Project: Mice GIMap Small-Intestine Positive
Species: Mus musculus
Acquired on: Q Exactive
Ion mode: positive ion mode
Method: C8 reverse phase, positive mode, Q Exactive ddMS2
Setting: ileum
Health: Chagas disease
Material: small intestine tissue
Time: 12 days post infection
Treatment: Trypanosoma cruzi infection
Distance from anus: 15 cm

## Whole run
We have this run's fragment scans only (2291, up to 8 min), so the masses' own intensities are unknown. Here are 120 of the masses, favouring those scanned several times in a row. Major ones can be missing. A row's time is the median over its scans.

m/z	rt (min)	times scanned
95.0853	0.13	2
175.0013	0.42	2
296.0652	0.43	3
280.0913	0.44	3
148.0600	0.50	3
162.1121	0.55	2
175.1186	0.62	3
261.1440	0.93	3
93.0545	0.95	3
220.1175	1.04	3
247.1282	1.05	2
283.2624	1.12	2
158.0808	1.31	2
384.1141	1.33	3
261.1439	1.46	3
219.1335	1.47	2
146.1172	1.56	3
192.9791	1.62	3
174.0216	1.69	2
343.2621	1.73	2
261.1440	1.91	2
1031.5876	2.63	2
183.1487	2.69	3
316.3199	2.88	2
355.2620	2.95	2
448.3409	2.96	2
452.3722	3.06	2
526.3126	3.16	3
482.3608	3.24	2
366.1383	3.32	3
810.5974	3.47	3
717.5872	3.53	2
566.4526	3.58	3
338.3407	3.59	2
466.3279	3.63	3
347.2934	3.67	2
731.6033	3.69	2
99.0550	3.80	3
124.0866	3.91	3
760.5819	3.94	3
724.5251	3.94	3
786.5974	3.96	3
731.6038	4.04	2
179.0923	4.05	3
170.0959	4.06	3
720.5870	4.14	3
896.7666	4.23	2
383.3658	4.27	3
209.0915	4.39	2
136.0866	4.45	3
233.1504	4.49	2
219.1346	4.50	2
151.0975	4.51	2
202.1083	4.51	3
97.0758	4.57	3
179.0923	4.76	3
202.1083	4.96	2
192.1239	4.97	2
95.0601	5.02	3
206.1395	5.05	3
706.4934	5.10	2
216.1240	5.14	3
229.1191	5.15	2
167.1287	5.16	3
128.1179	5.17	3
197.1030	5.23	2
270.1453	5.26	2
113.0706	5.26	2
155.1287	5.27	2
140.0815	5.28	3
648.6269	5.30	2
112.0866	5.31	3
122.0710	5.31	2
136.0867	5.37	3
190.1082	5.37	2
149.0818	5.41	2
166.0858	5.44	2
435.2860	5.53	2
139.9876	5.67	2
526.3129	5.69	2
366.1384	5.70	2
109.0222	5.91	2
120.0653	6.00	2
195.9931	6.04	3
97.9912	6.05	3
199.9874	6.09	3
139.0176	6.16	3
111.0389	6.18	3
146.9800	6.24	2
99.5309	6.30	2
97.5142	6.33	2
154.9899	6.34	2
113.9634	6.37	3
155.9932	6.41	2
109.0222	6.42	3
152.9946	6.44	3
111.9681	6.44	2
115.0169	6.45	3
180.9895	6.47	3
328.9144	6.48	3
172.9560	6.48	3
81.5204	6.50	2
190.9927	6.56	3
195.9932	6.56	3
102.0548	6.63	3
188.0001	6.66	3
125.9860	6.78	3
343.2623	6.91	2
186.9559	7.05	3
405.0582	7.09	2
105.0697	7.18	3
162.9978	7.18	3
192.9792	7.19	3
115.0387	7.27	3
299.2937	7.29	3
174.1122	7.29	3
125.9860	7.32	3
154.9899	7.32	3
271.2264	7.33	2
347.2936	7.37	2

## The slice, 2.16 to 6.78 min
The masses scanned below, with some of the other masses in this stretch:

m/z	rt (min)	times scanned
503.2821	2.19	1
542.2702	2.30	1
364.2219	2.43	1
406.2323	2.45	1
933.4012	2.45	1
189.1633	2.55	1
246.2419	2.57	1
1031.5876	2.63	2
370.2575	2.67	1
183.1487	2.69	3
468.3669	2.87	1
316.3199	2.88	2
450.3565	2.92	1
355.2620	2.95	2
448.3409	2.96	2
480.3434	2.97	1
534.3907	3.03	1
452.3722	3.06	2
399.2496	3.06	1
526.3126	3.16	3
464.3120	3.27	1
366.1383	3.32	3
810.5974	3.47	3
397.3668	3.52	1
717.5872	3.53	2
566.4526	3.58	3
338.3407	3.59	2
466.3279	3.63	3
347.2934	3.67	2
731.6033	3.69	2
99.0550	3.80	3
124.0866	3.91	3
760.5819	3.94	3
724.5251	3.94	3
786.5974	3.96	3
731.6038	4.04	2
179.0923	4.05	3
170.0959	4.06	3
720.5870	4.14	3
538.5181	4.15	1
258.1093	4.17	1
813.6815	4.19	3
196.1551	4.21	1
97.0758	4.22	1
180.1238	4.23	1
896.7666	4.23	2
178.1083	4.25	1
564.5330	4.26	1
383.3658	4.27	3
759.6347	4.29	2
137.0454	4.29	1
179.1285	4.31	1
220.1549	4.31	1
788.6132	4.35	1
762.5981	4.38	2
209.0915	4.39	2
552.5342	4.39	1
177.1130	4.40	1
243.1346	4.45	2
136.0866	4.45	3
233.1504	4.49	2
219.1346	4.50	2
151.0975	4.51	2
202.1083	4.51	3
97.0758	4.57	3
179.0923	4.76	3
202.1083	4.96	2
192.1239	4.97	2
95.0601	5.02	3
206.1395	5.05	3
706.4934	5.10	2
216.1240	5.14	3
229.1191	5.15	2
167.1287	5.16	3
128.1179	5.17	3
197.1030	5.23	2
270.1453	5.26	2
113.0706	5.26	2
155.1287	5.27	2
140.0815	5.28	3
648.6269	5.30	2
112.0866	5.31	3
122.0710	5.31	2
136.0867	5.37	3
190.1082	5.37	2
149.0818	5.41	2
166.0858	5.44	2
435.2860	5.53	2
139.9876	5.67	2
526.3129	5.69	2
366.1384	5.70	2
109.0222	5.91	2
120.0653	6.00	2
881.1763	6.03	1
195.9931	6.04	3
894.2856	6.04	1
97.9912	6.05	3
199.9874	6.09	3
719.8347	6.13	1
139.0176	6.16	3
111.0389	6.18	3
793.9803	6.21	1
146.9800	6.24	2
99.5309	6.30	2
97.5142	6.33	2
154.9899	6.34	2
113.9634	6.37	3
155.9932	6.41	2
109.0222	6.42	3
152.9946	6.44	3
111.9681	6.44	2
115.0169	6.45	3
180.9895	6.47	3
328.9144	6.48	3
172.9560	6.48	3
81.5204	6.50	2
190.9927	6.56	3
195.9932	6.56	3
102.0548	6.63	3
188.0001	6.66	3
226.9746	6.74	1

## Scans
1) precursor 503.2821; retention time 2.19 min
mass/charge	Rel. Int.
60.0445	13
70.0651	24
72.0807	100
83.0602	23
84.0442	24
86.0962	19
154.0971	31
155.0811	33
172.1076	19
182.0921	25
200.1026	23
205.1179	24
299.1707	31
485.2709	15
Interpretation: Likely formula C21H38N6O8 ([M+H]+, ion C21H39N6O8+). Confidence 0.94. Class: Carboxylic acids and derivatives.
Structure candidates for C21H38N6O8 [M+H]+, most likely first:
  CC(NC(=O)C(N)CCC(N)=O)C(=O)NC(C(=O)NC(CO)C(=O)NC(C(=O)O)C(C)C)C(C)C (in silico) (22%)
  not listed (78%)
Annotated peaks:
  m/z 60.0445 C2H6NO+
  m/z 70.0651 C4H8N+
  m/z 72.0807 C4H10N+
  m/z 83.0602 C4H7N2+
  m/z 84.0442 C4H6NO+
  m/z 86.0962 C5H12N+
  m/z 154.0971 C7H12N3O+
  m/z 155.0811 C7H11N2O2+
  m/z 172.1076 C7H14N3O2+
  m/z 182.0921 C8H12N3O2+
  m/z 200.1026 C8H14N3O3+
  m/z 205.1179 C8H17N2O4+
  m/z 299.1707 C13H23N4O4+
  m/z 485.2709 C21H37N6O7+ (loss of H2O)

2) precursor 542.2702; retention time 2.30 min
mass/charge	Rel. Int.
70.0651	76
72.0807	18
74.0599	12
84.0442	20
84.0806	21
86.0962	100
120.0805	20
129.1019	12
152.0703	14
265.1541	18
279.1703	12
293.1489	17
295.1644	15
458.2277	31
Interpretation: Likely formula C25H39N3O10 ([M+H]+, ion C25H40N3O10+). Confidence 0.92.
Structure candidates for C25H39N3O10 [M+H]+, most likely first:
  CCC(C)C(NC(=O)C(NCC(=O)C(O)C(O)C(O)CO)C(C)O)C(=O)NC(Cc1ccccc1)C(=O)O (in silico) (17%)
  not listed (83%)
Annotated peaks:
  m/z 70.0651 C4H8N+
  m/z 72.0807 C4H10N+
  m/z 74.0599 C3H8NO+
  m/z 84.0442 C4H6NO+
  m/z 84.0806 C5H10N+
  m/z 86.0962 C5H12N+
  m/z 120.0805 C8H10N+
  m/z 129.1019 C6H13N2O+
  m/z 152.0703 C8H10NO2+
  m/z 265.1541 C14H21N2O3+
  m/z 279.1703 C15H23N2O3+
  m/z 293.1489 C15H21N2O4+
  m/z 295.1644 C15H23N2O4+
  m/z 458.2277 C24H32N3O6+

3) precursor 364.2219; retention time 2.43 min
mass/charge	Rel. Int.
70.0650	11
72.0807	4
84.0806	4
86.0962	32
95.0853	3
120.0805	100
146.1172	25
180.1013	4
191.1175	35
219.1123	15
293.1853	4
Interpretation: Likely formula C19H29N3O4 ([M+H]+, ion C19H30N3O4+). Confidence 0.98.
Structure candidates for C19H29N3O4 [M+H]+, most likely first:
  COC(=O)C(CC(C)C)NC(=O)C(Cc1ccccc1)NC(=O)C(C)N (in silico) (14%)
  not listed (86%)
Annotated peaks:
  m/z 70.0650 C4H8N+
  m/z 86.0962 C5H12N+
  m/z 120.0805 C8H10N+
  m/z 146.1172 C7H16NO2+
  m/z 191.1175 C11H15N2O+
  m/z 219.1123 C12H15N2O2+

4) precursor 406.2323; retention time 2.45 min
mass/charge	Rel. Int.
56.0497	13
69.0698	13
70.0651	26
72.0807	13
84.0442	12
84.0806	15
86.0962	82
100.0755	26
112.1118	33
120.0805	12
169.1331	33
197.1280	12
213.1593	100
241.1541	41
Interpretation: Likely formula C21H31N3O5 ([M+H]+, ion C21H32N3O5+). Confidence 0.96.
Annotated peaks:
  m/z 56.0497 C3H6N+
  m/z 69.0698 C5H9+
  m/z 70.0651 C4H8N+
  m/z 72.0807 C4H10N+
  m/z 84.0442 C4H6NO+
  m/z 84.0806 C5H10N+
  m/z 86.0962 C5H12N+
  m/z 100.0755 C5H10NO+
  m/z 112.1118 C7H14N+
  m/z 120.0805 C8H10N+
  m/z 169.1331 C9H17N2O+
  m/z 197.1280 C10H17N2O2+
  m/z 213.1593 C11H21N2O2+
  m/z 241.1541 C12H21N2O3+

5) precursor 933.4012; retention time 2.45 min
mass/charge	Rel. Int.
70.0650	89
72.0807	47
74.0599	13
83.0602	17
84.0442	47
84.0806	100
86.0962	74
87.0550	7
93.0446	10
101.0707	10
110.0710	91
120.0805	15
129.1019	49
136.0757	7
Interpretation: Small ions: 136.0757 C8H10NO+, 129.1019 C6H13N2O+, 120.0805 C8H10N+, 110.0710 C5H8N3+, 101.0707 C4H9N2O+, 93.0446 C5H5N2+, 87.0550 C3H7N2O+, 86.0962 C5H12N+, 84.0806 C5H10N+, 84.0442 C4H6NO+, 83.0602 C4H7N2+, 74.0599 C3H8NO+, 72.0807 C4H10N+, 70.0650 C4H8N+. Often a marker: 120.0805 (phenylalanine immonium), 110.0710 (histidine immonium), 86.0962 (leucine or isoleucine immonium); isomers are possible. No confident formula. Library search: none.

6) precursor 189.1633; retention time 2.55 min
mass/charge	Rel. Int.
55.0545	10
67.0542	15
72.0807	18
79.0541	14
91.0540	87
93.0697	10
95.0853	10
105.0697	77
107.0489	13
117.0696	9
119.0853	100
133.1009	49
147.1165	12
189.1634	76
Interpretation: Ion formula C14H21+; adduct and structure open. Confidence 1.00.
Annotated peaks:
  m/z 55.0545 C4H7+
  m/z 67.0542 C5H7+
  m/z 79.0541 C6H7+
  m/z 91.0540 C7H7+ (loss of C7H14)
  m/z 93.0697 C7H9+ (loss of C7H12)
  m/z 95.0853 C7H11+ (loss of C7H10)
  m/z 105.0697 C8H9+ (loss of C6H12)
  m/z 117.0696 C9H9+ (loss of C5H12)
  m/z 119.0853 C9H11+ (loss of C5H10)
  m/z 133.1009 C10H13+ (loss of C4H8)
  m/z 147.1165 C11H15+ (loss of C3H6)
  m/z 189.1634 precursor

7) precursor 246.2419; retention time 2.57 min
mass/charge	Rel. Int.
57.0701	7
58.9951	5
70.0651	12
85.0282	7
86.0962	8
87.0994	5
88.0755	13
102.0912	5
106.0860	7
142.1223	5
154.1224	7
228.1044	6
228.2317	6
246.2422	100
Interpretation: Ion formula C14H32NO2+; adduct and structure open. Confidence 0.96.
Structure candidates, most likely first:
  2-[decyl(2-hydroxyethyl)amino]ethanol, CCCCCCCCCCN(CCO)CCO as [M+H]+ (21%)
  Myristic acid, CCCCCCCCCCCCCC(=O)O as [M+NH4]+ (11%)
  not listed (68%)
Annotated peaks:
  m/z 57.0701 C4H9+
  m/z 70.0651 C4H8N+
  m/z 86.0962 C5H12N+
  m/z 88.0755 C4H10NO+
  m/z 102.0912 C5H12NO+
  m/z 106.0860 C4H12NO2+
  m/z 228.2317 C14H30NO+ (loss of H2O)
  m/z 246.2422 precursor

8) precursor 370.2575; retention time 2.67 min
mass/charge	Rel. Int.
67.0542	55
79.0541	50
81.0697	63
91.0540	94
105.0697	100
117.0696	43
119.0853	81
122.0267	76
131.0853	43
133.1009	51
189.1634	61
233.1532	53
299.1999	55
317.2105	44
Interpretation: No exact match. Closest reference: Limaprost, CCCCC(C)CC(O)C=CC1C(O)CC(=O)C1CCCCC=CC(=O)O ([M+NH4]+ 398.2901), shifted by -28.0313 (-C2H4). Likely C20H32O5, observed as [M+NH4]+. Treat the relationship as a lead only.
Annotated peaks:
  m/z 67.0542 C5H7+
  m/z 79.0541 C6H7+
  m/z 81.0697 C6H9+
  m/z 91.0540 C7H7+
  m/z 105.0697 C8H9+
  m/z 117.0696 C9H9+
  m/z 119.0853 C9H11+
  m/z 131.0853 C10H11+
  m/z 133.1009 C10H13+
  m/z 299.1999 C20H27O2+
  m/z 317.2105 C20H29O3+ (loss of 2 H2O + NH3)

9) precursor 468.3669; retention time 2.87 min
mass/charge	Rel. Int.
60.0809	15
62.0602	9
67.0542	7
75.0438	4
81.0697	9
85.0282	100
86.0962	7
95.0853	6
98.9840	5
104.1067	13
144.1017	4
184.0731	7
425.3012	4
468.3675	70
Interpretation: Level 3: CAR 20:2;O | C27H49NO5 | [M+H]+.
Annotated peaks:
  m/z 60.0809 C3H10N+
  m/z 62.0602 C2H8NO+
  m/z 67.0542 C5H7+
  m/z 75.0438 C3H7O2+
  m/z 81.0697 C6H9+
  m/z 85.0282 C4H5O2+
  m/z 86.0962 C5H12N+
  m/z 95.0853 C7H11+
  m/z 104.1067 C5H14NO+
  m/z 144.1017 C7H14NO2+
  m/z 468.3675 precursor

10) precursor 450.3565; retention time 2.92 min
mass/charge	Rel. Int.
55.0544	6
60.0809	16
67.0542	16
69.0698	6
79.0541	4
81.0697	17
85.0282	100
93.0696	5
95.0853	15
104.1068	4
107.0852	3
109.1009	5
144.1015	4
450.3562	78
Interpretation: Comes out with scan 9, and together they fit one molecule, C27H49NO5, as [M+H]+ there and [M+H-H2O]+ here. From this scan alone: acylcarnitine; CAR 20:3; C27H47NO4; [M+H]+.
Annotated peaks:
  m/z 55.0544 C4H7+
  m/z 60.0809 C3H10N+
  m/z 67.0542 C5H7+
  m/z 69.0698 C5H9+
  m/z 79.0541 C6H7+
  m/z 81.0697 C6H9+
  m/z 85.0282 C4H5O2+
  m/z 93.0696 C7H9+
  m/z 95.0853 C7H11+
  m/z 109.1009 C8H13+
  m/z 144.1015 C7H14NO2+
  m/z 450.3562 precursor

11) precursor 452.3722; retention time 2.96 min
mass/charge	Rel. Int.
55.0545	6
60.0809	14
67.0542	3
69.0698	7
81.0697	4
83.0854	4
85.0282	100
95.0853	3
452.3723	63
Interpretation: Ion formula C27H50NO4+; adduct and structure open. Confidence 1.00. Class: Fatty Acyls.
Annotated peaks:
  m/z 55.0545 C4H7+
  m/z 60.0809 C3H10N+
  m/z 69.0698 C5H9+
  m/z 83.0854 C6H11+
  m/z 85.0282 C4H5O2+
  m/z 452.3723 precursor

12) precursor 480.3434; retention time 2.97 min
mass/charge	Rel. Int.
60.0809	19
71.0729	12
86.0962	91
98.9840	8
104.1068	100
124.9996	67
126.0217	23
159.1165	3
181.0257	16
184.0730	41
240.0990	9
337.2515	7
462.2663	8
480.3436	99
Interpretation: Ion formula C24H51NO6P+; adduct and structure open. Confidence 1.00. Class: Glycerophospholipids.
Annotated peaks:
  m/z 60.0809 C3H10N+
  m/z 86.0962 C5H12N+
  m/z 98.9840 H4O4P+
  m/z 104.1068 C5H14NO+
  m/z 124.9996 C2H6O4P+
  m/z 181.0257 C5H10O5P+
  m/z 184.0730 C5H15NO4P+
  m/z 240.0990 C8H19NO5P+
  m/z 480.3436 precursor

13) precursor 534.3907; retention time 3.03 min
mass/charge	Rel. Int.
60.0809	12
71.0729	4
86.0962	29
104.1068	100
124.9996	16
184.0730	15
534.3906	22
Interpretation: Likely the lipid LPC O-20:2 (C28H56NO6P, [M+H]+). Confidence 0.84.
Annotated peaks:
  m/z 60.0809 C3H10N+
  m/z 86.0962 C5H12N+
  m/z 104.1068 C5H14NO+
  m/z 124.9996 C2H6O4P+
  m/z 184.0730 C5H15NO4P+
  m/z 534.3906 precursor

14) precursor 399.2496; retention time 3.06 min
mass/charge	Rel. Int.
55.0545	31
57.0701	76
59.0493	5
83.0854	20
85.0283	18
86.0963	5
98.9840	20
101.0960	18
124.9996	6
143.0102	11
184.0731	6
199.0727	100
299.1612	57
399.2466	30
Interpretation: Neutral formula C18H39O7P ([M+H]+); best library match Tri(butoxyethyl)phosphate, SMILES CCCCOCCOP(=O)(OCCOCCCC)OCCOCCCC.
Annotated peaks:
  m/z 55.0545 C4H7+
  m/z 57.0701 C4H9+
  m/z 59.0493 C3H7O+
  m/z 83.0854 C6H11+
  m/z 98.9840 H4O4P+
  m/z 101.0960 C6H13O+
  m/z 124.9996 C2H6O4P+
  m/z 143.0102 C2H8O5P+
  m/z 199.0727 C6H16O5P+
  m/z 299.1612 C12H28O6P+
  m/z 399.2466 precursor

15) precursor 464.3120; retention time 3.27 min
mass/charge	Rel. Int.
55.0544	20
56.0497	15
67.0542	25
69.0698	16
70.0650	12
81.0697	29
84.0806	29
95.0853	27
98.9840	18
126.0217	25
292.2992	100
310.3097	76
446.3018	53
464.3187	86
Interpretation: [M+H]+ of C23H46NO6P. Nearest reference: LPE O-18:2; the fit is partial.
Annotated peaks:
  m/z 70.0650 C4H8N+
  m/z 81.0697 C6H9+
  m/z 84.0806 C5H10N+
  m/z 95.0853 C7H11+
  m/z 98.9840 H4O4P+
  m/z 292.2992 C20H38N+
  m/z 310.3097 C20H40NO+
  m/z 446.3018 C23H45NO5P+ (loss of H2O)

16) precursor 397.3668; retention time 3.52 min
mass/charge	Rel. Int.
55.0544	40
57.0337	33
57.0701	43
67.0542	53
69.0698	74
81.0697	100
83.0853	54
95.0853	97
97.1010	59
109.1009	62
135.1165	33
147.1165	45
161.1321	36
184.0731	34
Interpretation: Formula only (level 4): ion C25H49O3+; adduct uncertain.
Annotated peaks:
  m/z 55.0544 C4H7+
  m/z 57.0337 C3H5O+
  m/z 57.0701 C4H9+
  m/z 67.0542 C5H7+
  m/z 69.0698 C5H9+
  m/z 81.0697 C6H9+
  m/z 83.0853 C6H11+
  m/z 95.0853 C7H11+
  m/z 97.1010 C7H13+
  m/z 109.1009 C8H13+
  m/z 135.1165 C10H15+
  m/z 147.1165 C11H15+
  m/z 161.1321 C12H17+

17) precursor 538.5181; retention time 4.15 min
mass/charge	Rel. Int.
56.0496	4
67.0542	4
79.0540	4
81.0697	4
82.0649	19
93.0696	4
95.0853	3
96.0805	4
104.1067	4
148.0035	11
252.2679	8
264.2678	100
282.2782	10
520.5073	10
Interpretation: Level 3: Cer 18:1;O2/16:0 | C34H67NO3 | [M+H]+.
Annotated peaks:
  m/z 56.0496 C3H6N+
  m/z 67.0542 C5H7+
  m/z 82.0649 C5H8N+
  m/z 96.0805 C6H10N+
  m/z 252.2679 C17H34N+
  m/z 264.2678 C18H34N+
  m/z 282.2782 C18H36NO+
  m/z 520.5073 C34H66NO2+ (loss of H2O)

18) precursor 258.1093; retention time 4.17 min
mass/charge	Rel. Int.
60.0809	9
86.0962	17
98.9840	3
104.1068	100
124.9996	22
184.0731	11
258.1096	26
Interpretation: Ion formula C8H21NO6P+; adduct and structure open. Confidence 1.00. Class: Glycerophospholipids.
Annotated peaks:
  m/z 60.0809 C3H10N+
  m/z 86.0962 C5H12N+
  m/z 104.1068 C5H14NO+
  m/z 124.9996 C2H6O4P+
  m/z 184.0731 C5H15NO4P+ (loss of C3H6O2)
  m/z 258.1096 precursor

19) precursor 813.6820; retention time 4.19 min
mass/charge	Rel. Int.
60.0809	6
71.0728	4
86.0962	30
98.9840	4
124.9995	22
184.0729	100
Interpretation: Lipid: SM 42:2;O2 (C47H93N2O6P, [M+H]+).
Annotated peaks:
  m/z 60.0809 C3H10N+
  m/z 86.0962 C5H12N+
  m/z 98.9840 H4O4P+
  m/z 124.9995 C2H6O4P+
  m/z 184.0729 C5H15NO4P+

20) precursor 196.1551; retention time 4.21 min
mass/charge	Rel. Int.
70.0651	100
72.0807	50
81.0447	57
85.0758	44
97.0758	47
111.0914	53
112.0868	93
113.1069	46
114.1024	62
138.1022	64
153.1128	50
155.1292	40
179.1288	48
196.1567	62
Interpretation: Ion formula C9H18N5+; adduct and structure open. Confidence 0.98.
Annotated peaks:
  m/z 70.0651 C4H8N+
  m/z 72.0807 C4H10N+
  m/z 81.0447 C4H5N2+
  m/z 85.0758 C4H9N2+
  m/z 97.0758 C5H9N2+ (loss of C4H9N3)
  m/z 111.0914 C6H11N2+ (loss of C3H7N3)
  m/z 112.0868 C5H10N3+ (loss of C4H8N2)
  m/z 113.1069 C6H13N2+ (loss of C3H5N3)
  m/z 114.1024 C5H12N3+ (loss of C4H6N2)
  m/z 138.1022 C7H12N3+ (loss of C2H6N2)
  m/z 153.1128 C7H13N4+ (loss of C2H5N)
  m/z 155.1292 C7H15N4+ (loss of C2H3N)
  m/z 179.1288 C9H15N4+ (loss of NH3)
  m/z 196.1567 precursor

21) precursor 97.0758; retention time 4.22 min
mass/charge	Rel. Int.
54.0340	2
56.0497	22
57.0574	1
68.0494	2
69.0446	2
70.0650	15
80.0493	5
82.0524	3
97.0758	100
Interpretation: Ion formula C5H9N2+; adduct and structure open. Confidence 1.00.
Annotated peaks:
  m/z 54.0340 C3H4N+ (loss of C2H5N)
  m/z 56.0497 C3H6N+ (loss of C2H3N)
  m/z 68.0494 C4H6N+ (loss of CH3N)
  m/z 69.0446 C3H5N2+ (loss of C2H4)
  m/z 70.0650 C4H8N+ (loss of HCN)
  m/z 80.0493 C5H6N+ (loss of NH3)
  m/z 97.0758 precursor

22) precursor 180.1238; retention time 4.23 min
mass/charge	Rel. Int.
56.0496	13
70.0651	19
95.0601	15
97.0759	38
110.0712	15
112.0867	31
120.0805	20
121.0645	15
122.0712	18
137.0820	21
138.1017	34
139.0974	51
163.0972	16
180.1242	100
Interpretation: Ion formula C8H14N5+; adduct and structure open. Confidence 0.99.
Annotated peaks:
  m/z 56.0496 C3H6N+
  m/z 70.0651 C4H8N+
  m/z 95.0601 C5H7N2+ (loss of C3H7N3)
  m/z 97.0759 C5H9N2+ (loss of C3H5N3)
  m/z 110.0712 C5H8N3+ (loss of C3H6N2)
  m/z 112.0867 C5H10N3+ (loss of C3H4N2)
  m/z 122.0712 C6H8N3+ (loss of C2H6N2)
  m/z 137.0820 C6H9N4+ (loss of C2H5N)
  m/z 138.1017 C7H12N3+ (loss of CH2N2)
  m/z 139.0974 C6H11N4+ (loss of C2H3N)
  m/z 163.0972 C8H11N4+ (loss of NH3)
  m/z 180.1242 precursor

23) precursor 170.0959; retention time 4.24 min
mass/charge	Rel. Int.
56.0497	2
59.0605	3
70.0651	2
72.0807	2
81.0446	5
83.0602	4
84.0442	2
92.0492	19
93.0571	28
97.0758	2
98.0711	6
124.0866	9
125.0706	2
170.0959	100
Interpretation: Ion formula C12H12N+; adduct and structure open. Confidence 1.00. Class: Benzene and substituted derivatives.
Annotated peaks:
  m/z 56.0497 C3H6N+
  m/z 70.0651 C4H8N+
  m/z 92.0492 C6H6N+ (loss of C6H6)
  m/z 93.0571 C6H7N+•
  m/z 170.0959 precursor

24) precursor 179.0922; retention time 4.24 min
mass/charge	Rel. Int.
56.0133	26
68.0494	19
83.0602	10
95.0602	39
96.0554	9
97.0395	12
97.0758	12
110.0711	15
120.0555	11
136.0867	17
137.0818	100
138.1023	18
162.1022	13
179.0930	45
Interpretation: Ion formula C8H11N4O+; adduct and structure open. Confidence 0.98.
Annotated peaks:
  m/z 56.0133 C2H2NO+
  m/z 68.0494 C4H6N+
  m/z 83.0602 C4H7N2+ (loss of C4H4N2O)
  m/z 95.0602 C5H7N2+ (loss of C3H4N2O)
  m/z 96.0554 C4H6N3+ (loss of C4H5NO)
  m/z 97.0395 C4H5N2O+ (loss of C4H6N2)
  m/z 97.0758 C5H9N2+ (loss of C3H2N2O)
  m/z 110.0711 C5H8N3+ (loss of C3H3NO)
  m/z 120.0555 C6H6N3+ (loss of C2H5NO)
  m/z 136.0867 C7H10N3+ (loss of HNCO)
  m/z 137.0818 C6H9N4+ (loss of C2H2O)
  m/z 179.0930 precursor

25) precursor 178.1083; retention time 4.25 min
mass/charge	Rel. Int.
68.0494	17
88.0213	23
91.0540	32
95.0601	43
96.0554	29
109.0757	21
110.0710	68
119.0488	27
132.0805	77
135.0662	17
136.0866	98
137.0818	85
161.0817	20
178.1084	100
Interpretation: Ion formula C8H12N5+; adduct and structure open. Confidence 1.00.
Annotated peaks:
  m/z 68.0494 C4H6N+
  m/z 95.0601 C5H7N2+ (loss of C3H5N3)
  m/z 96.0554 C4H6N3+ (loss of C4H6N2)
  m/z 109.0757 C6H9N2+ (loss of C2H3N3)
  m/z 110.0710 C5H8N3+ (loss of C3H4N2)
  m/z 135.0662 C6H7N4+ (loss of C2H5N)
  m/z 136.0866 C7H10N3+ (loss of CH2N2)
  m/z 137.0818 C6H9N4+ (loss of C2H3N)
  m/z 161.0817 C8H9N4+ (loss of NH3)
  m/z 178.1084 precursor

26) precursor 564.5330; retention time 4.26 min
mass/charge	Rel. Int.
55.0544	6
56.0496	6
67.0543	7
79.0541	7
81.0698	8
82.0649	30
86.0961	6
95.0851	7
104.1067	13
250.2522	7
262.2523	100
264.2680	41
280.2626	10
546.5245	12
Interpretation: ceramide; Cer 36:2;O2; C36H69NO3; [M+H]+.
Annotated peaks:
  m/z 55.0544 C4H7+
  m/z 56.0496 C3H6N+
  m/z 67.0543 C5H7+
  m/z 79.0541 C6H7+
  m/z 81.0698 C6H9+
  m/z 82.0649 C5H8N+
  m/z 95.0851 C7H11+
  m/z 250.2522 C17H32N+
  m/z 262.2523 C18H32N+
  m/z 264.2680 C18H34N+
  m/z 280.2626 C18H34NO+
  m/z 546.5245 C36H68NO2+ (loss of H2O)

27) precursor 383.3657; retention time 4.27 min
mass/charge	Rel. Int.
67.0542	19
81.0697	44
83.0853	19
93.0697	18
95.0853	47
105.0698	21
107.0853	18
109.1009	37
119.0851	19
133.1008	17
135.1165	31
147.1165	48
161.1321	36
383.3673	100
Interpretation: Ion formula C28H47+; adduct and structure open. Confidence 1.00.
Structure candidates, most likely first:
  Campesterol, CC(C)C(C)CCC(C)C1CCC2C3CC=C4CC(O)CCC4(C)C3CCC12C as [M+H-H2O]+ (26%)
  6alpha-hydroxycampestanol, CC(C)C(C)CCC(C)C1CCC2C3CC(O)C4CC(O)CCC4(C)C3CCC12C as [M+H-2H2O]+ (4%)
  not listed (70%)
Annotated peaks:
  m/z 67.0542 C5H7+
  m/z 81.0697 C6H9+
  m/z 83.0853 C6H11+
  m/z 93.0697 C7H9+
  m/z 95.0853 C7H11+
  m/z 105.0698 C8H9+
  m/z 107.0853 C8H11+
  m/z 109.1009 C8H13+
  m/z 119.0851 C9H11+
  m/z 133.1008 C10H13+
  m/z 135.1165 C10H15+
  m/z 147.1165 C11H15+
  m/z 161.1321 C12H17+
  m/z 383.3673 precursor

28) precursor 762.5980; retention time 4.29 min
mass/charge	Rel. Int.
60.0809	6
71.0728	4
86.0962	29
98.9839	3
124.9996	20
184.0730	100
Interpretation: Lipid: PC 34:0 (C42H84NO8P, [M+H]+).
Annotated peaks:
  m/z 60.0809 C3H10N+
  m/z 86.0962 C5H12N+
  m/z 124.9996 C2H6O4P+
  m/z 184.0730 C5H15NO4P+

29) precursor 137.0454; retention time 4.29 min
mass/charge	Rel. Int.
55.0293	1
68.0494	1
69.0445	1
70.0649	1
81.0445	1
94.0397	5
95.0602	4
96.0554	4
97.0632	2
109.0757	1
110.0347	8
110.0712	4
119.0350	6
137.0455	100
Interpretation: Likely formula C5H4N4O ([M+H]+, ion C5H5N4O+). Confidence 0.94.
Structure candidates for C5H4N4O [M+H]+, most likely first:
  Hypoxanthine, Oc1ncnc2nc[nH]c12 (23%)
  Allopurinol, Oc1ncnc2n[nH]cc12 (9%)
  not listed (68%)
Annotated peaks:
  m/z 55.0293 C2H3N2+ (loss of C3H2N2O)
  m/z 69.0445 C3H5N2+ (loss of C2N2O)
  m/z 81.0445 C4H5N2+ (loss of CN2O)
  m/z 94.0397 C4H4N3+ (loss of HNCO)
  m/z 110.0347 C4H4N3O+ (loss of HCN)
  m/z 119.0350 C5H3N4+ (loss of H2O)
  m/z 137.0455 precursor

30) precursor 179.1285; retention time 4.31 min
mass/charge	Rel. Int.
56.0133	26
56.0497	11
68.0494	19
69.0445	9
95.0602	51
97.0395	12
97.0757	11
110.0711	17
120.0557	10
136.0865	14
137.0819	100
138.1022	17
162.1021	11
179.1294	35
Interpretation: Ion formula C9H15N4+; adduct and structure open. Confidence 1.00.
Annotated peaks:
  m/z 56.0497 C3H6N+
  m/z 68.0494 C4H6N+
  m/z 69.0445 C3H5N2+
  m/z 95.0602 C5H7N2+ (loss of C4H8N2)
  m/z 97.0757 C5H9N2+ (loss of C4H6N2)
  m/z 110.0711 C5H8N3+ (loss of C4H7N)
  m/z 120.0557 C6H6N3+ (loss of C3H9N)
  m/z 136.0865 C7H10N3+ (loss of C2H5N)
  m/z 137.0819 C6H9N4+ (loss of C3H6)
  m/z 138.1022 C7H12N3+ (loss of C2H3N)
  m/z 162.1021 C9H12N3+ (loss of NH3)
  m/z 179.1294 precursor

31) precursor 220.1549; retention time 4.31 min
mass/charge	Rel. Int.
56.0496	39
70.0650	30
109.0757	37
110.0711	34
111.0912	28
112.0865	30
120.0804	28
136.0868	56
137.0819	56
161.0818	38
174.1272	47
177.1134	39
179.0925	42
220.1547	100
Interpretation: Ion formula C11H18N5+; adduct and structure open. This ion alone may not settle the call. Confidence 0.98.
Annotated peaks:
  m/z 56.0496 C3H6N+
  m/z 70.0650 C4H8N+
  m/z 109.0757 C6H9N2+
  m/z 110.0711 C5H8N3+
  m/z 111.0912 C6H11N2+
  m/z 112.0865 C5H10N3+
  m/z 120.0804 C8H10N+
  m/z 136.0868 C7H10N3+ (loss of C4H8N2)
  m/z 137.0819 C6H9N4+ (loss of C5H9N)
  m/z 161.0818 C8H9N4+ (loss of C3H9N)
  m/z 220.1547 precursor

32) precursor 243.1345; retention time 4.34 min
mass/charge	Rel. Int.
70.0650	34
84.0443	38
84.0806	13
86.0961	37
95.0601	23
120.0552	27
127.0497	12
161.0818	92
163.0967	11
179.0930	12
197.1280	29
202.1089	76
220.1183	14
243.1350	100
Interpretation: Ion formula C12H15N6+; adduct and structure open. This ion alone may not settle the call. Confidence 0.97.
Annotated peaks:
  m/z 70.0650 C4H8N+
  m/z 84.0806 C5H10N+
  m/z 95.0601 C5H7N2+
  m/z 120.0552 C6H6N3+
  m/z 161.0818 C8H9N4+ (loss of C4H6N2)
  m/z 163.0967 C8H11N4+ (loss of C4H4N2)
  m/z 202.1089 C10H12N5+ (loss of C2H3N)
  m/z 243.1350 precursor

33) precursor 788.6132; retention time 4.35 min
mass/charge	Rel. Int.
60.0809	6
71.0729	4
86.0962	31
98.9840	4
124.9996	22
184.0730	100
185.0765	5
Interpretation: PC 36:1, C44H86NO8P, [M+H]+; phosphatidylcholine by its class-specific fragments.
Annotated peaks:
  m/z 60.0809 C3H10N+
  m/z 86.0962 C5H12N+
  m/z 124.9996 C2H6O4P+
  m/z 184.0730 C5H15NO4P+

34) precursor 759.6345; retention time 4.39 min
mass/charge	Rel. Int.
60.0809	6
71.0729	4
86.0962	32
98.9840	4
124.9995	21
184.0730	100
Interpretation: Fragments are those of a sphingomyelin. Mass fits SM 38:1;O2, C43H87N2O6P, as [M+H]+.
Annotated peaks:
  m/z 60.0809 C3H10N+
  m/z 86.0962 C5H12N+
  m/z 124.9995 C2H6O4P+
  m/z 184.0730 C5H15NO4P+

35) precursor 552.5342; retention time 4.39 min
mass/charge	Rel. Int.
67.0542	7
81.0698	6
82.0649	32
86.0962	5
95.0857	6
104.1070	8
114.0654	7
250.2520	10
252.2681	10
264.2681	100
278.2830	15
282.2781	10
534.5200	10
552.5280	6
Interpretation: Lipid: Cer 18:1;O2/17:0 (C35H69NO3, [M+H]+). Double-bond positions are not determined.
Annotated peaks:
  m/z 67.0542 C5H7+
  m/z 81.0698 C6H9+
  m/z 82.0649 C5H8N+
  m/z 95.0857 C7H11+
  m/z 250.2520 C17H32N+
  m/z 252.2681 C17H34N+
  m/z 264.2681 C18H34N+
  m/z 278.2830 C19H36N+
  m/z 282.2781 C18H36NO+
  m/z 552.5280 precursor

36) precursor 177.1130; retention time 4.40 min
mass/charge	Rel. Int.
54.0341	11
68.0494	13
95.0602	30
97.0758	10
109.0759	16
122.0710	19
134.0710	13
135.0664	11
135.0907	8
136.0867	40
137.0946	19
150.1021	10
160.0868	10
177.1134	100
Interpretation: Ion formula C9H13N4+; adduct and structure open. Confidence 1.00.
Annotated peaks:
  m/z 54.0341 C3H4N+
  m/z 68.0494 C4H6N+
  m/z 95.0602 C5H7N2+ (loss of C4H6N2)
  m/z 97.0758 C5H9N2+ (loss of C4H4N2)
  m/z 109.0759 C6H9N2+ (loss of C3H4N2)
  m/z 122.0710 C6H8N3+ (loss of C3H5N)
  m/z 134.0710 C7H8N3+ (loss of C2H5N)
  m/z 135.0664 C6H7N4+ (loss of C3H6)
  m/z 135.0907 C8H11N2+ (loss of CH2N2)
  m/z 136.0867 C7H10N3+ (loss of C2H3N)
  m/z 137.0946 C7H11N3+•
  m/z 150.1021 C8H12N3+ (loss of HCN)
  m/z 160.0868 C9H10N3+ (loss of NH3)
  m/z 177.1134 precursor

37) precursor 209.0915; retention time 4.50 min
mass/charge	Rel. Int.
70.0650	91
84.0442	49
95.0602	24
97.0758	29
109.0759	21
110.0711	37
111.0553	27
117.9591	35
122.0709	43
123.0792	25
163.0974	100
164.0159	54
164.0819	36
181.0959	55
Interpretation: Tentative composition C10H13N2O3+. Confidence 0.58.
Annotated peaks:
  m/z 70.0650 C4H8N+
  m/z 84.0442 C4H6NO+
  m/z 95.0602 C5H7N2+
  m/z 97.0758 C5H9N2+
  m/z 109.0759 C6H9N2+
  m/z 111.0553 C5H7N2O+ (loss of C5H6O2)
  m/z 123.0792 C8H11O+ (loss of C2H2N2O2)
  m/z 181.0959 C9H13N2O2+ (loss of CO)

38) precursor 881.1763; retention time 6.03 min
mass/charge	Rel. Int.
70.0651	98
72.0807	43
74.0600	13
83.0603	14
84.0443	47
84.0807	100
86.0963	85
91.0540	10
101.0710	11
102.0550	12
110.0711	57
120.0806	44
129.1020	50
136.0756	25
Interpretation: Small ions: 136.0756 C8H10NO+, 129.1020 C6H13N2O+, 120.0806 C8H10N+, 110.0711 C5H8N3+, 102.0550 C4H8NO2+, 101.0710 C4H9N2O+, 91.0540 C7H7+, 86.0963 C5H12N+, 84.0807 C5H10N+, 84.0443 C4H6NO+, 83.0603 C4H7N2+, 74.0600 C3H8NO+, 72.0807 C4H10N+, 70.0651 C4H8N+. Often a marker: 136.0756 (tyrosine immonium), 120.0806 (phenylalanine immonium), 110.0711 (histidine immonium); isomers are possible. No confident formula. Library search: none.

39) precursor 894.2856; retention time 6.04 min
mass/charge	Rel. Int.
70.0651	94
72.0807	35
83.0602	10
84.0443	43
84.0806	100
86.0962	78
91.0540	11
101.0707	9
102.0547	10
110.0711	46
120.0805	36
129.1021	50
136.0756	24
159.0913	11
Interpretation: Small ions: 159.0913 C10H11N2+, 136.0756 C8H10NO+, 129.1021 C6H13N2O+, 120.0805 C8H10N+, 110.0711 C5H8N3+, 102.0547 C4H8NO2+, 101.0707 C4H9N2O+, 91.0540 C7H7+, 86.0962 C5H12N+, 84.0806 C5H10N+, 84.0443 C4H6NO+, 83.0602 C4H7N2+, 72.0807 C4H10N+, 70.0651 C4H8N+. Often a marker: 136.0756 (tyrosine immonium), 120.0805 (phenylalanine immonium), 110.0711 (histidine immonium); isomers are possible. No confident formula. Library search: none.

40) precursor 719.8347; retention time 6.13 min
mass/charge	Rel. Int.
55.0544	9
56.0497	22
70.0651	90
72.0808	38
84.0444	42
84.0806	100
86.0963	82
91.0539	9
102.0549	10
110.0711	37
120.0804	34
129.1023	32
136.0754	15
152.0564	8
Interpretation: Small ions: 136.0754 C8H10NO+, 129.1023 C6H13N2O+, 120.0804 C8H10N+, 110.0711 C5H8N3+, 102.0549 C4H8NO2+, 91.0539 C7H7+, 86.0963 C5H12N+, 84.0806 C5H10N+, 84.0444 C4H6NO+, 72.0808 C4H10N+, 70.0651 C4H8N+, 56.0497 C3H6N+, 55.0544 C4H7+. Often a marker: 136.0754 (tyrosine immonium), 120.0804 (phenylalanine immonium), 110.0711 (histidine immonium); isomers are possible. No confident formula. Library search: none.

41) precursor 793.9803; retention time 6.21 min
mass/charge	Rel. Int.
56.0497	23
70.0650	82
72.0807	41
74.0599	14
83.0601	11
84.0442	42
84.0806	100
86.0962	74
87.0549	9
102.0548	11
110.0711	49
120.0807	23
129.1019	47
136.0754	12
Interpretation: Small ions: 136.0754 C8H10NO+, 129.1019 C6H13N2O+, 120.0807 C8H10N+, 110.0711 C5H8N3+, 102.0548 C4H8NO2+, 87.0549 C3H7N2O+, 86.0962 C5H12N+, 84.0806 C5H10N+, 84.0442 C4H6NO+, 83.0601 C4H7N2+, 74.0599 C3H8NO+, 72.0807 C4H10N+, 70.0650 C4H8N+, 56.0497 C3H6N+. Often a marker: 120.0807 (phenylalanine immonium), 110.0711 (histidine immonium), 86.0962 (leucine or isoleucine immonium); isomers are possible. No confident formula. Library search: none.

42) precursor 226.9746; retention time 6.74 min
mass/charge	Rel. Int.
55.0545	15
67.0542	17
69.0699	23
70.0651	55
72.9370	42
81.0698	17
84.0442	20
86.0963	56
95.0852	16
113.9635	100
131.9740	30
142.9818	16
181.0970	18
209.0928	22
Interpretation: No confident formula. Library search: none.

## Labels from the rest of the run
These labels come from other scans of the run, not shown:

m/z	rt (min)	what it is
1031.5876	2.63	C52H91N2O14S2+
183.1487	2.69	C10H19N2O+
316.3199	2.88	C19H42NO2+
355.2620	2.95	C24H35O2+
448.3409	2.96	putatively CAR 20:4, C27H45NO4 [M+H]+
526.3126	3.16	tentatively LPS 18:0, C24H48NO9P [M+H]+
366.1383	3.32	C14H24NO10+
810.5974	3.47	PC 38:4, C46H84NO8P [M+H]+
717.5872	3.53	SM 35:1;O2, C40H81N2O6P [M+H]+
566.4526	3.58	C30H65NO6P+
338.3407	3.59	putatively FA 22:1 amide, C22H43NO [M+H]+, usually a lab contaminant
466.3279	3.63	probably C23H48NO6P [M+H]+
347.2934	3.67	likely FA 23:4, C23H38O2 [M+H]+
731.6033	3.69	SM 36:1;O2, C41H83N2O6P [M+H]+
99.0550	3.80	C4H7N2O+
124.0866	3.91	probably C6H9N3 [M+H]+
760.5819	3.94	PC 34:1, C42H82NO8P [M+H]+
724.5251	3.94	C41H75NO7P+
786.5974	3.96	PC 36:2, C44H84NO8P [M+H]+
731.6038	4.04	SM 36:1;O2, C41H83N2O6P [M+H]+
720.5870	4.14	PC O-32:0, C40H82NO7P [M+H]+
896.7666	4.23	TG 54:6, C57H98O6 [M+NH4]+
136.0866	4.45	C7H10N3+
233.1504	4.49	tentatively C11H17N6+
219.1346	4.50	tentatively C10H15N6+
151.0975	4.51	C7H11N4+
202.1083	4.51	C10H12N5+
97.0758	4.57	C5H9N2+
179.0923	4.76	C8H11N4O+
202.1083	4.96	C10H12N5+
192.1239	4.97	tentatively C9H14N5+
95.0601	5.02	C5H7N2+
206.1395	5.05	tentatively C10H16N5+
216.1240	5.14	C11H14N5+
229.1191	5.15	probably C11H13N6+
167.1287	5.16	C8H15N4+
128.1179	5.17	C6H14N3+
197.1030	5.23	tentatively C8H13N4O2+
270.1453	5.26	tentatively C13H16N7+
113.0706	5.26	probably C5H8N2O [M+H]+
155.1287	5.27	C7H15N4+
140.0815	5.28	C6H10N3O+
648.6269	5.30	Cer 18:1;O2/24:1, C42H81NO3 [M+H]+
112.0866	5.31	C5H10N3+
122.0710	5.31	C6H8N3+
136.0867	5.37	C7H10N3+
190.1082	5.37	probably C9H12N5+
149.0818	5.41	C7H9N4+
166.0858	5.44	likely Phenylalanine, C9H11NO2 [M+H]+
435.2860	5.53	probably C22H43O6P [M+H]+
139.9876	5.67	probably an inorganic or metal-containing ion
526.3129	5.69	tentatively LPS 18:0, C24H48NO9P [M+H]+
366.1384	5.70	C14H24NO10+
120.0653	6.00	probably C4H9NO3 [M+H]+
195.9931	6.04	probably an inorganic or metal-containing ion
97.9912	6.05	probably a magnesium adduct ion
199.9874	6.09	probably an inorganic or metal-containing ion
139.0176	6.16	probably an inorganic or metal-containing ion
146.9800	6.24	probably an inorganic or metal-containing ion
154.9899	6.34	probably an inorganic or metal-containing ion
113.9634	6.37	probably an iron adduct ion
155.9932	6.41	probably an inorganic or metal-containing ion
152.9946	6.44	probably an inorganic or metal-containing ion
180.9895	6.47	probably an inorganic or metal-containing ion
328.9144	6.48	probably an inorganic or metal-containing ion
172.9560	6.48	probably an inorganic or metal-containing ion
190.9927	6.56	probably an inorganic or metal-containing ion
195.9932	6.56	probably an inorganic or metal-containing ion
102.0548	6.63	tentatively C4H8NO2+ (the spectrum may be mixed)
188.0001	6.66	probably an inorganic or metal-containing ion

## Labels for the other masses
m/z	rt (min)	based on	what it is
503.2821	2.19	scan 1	probably C21H38N6O8 [M+H]+
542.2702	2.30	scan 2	probably C25H39N3O10 [M+H]+
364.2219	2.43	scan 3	probably C19H29N3O4 [M+H]+
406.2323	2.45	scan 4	probably C21H31N3O5 [M+H]+
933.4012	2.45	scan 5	unlabelled
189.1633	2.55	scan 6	C14H21+
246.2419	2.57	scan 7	C14H32NO2+
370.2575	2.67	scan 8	probably C20H32O5 [M+NH4]+
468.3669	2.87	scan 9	CAR 20:2;O, C27H49NO5 [M+H]+
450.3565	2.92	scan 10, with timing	CAR 20:3, C27H47NO4 [M+H]+, though it may just be [M+H-H2O]+ of the molecule that gives 468.3669 (CAR 20:2;O)
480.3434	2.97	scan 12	C24H51NO6P+
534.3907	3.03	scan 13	likely LPC O-20:2, C28H56NO6P [M+H]+
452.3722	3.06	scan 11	C27H50NO4+
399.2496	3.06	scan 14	putatively Tri(butoxyethyl)phosphate, C18H39O7P [M+H]+, usually a lab contaminant
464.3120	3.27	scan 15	tentatively LPE O-18:2 or an isomer, C23H46NO6P [M+H]+
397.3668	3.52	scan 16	C25H49O3+
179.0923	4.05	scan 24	C8H11N4O+
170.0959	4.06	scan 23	C12H12N+
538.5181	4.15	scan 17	Cer 18:1;O2/16:0, C34H67NO3 [M+H]+
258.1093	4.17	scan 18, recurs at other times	C8H21NO6P+ (perhaps background, or a peak's tail)
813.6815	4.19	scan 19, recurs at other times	SM 42:2;O2, C47H93N2O6P [M+H]+ (perhaps background, or a peak's tail)
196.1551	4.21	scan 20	C9H18N5+
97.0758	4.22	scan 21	C5H9N2+
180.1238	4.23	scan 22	C8H14N5+
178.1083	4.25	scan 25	C8H12N5+
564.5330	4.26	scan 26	Cer 36:2;O2, C36H69NO3 [M+H]+
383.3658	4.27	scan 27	C28H47+
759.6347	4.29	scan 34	SM 38:1;O2, C43H87N2O6P [M+H]+
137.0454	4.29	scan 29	probably C5H4N4O [M+H]+
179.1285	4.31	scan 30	C9H15N4+
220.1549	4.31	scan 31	probably C11H18N5+
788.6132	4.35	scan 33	PC 36:1, C44H86NO8P [M+H]+
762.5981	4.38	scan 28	PC 34:0, C42H84NO8P [M+H]+
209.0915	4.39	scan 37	tentatively C10H13N2O3+
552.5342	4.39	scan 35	Cer 18:1;O2/17:0, C35H69NO3 [M+H]+
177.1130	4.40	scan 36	C9H13N4+
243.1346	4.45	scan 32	probably C12H15N6+
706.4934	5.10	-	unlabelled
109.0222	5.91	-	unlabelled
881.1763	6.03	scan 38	unlabelled
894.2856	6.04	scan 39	unlabelled
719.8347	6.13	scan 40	unlabelled
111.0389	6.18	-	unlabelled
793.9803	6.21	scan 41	unlabelled
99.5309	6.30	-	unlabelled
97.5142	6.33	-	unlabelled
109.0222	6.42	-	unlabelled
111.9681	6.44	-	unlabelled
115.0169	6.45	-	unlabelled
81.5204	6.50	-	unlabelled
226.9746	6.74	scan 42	unlabelled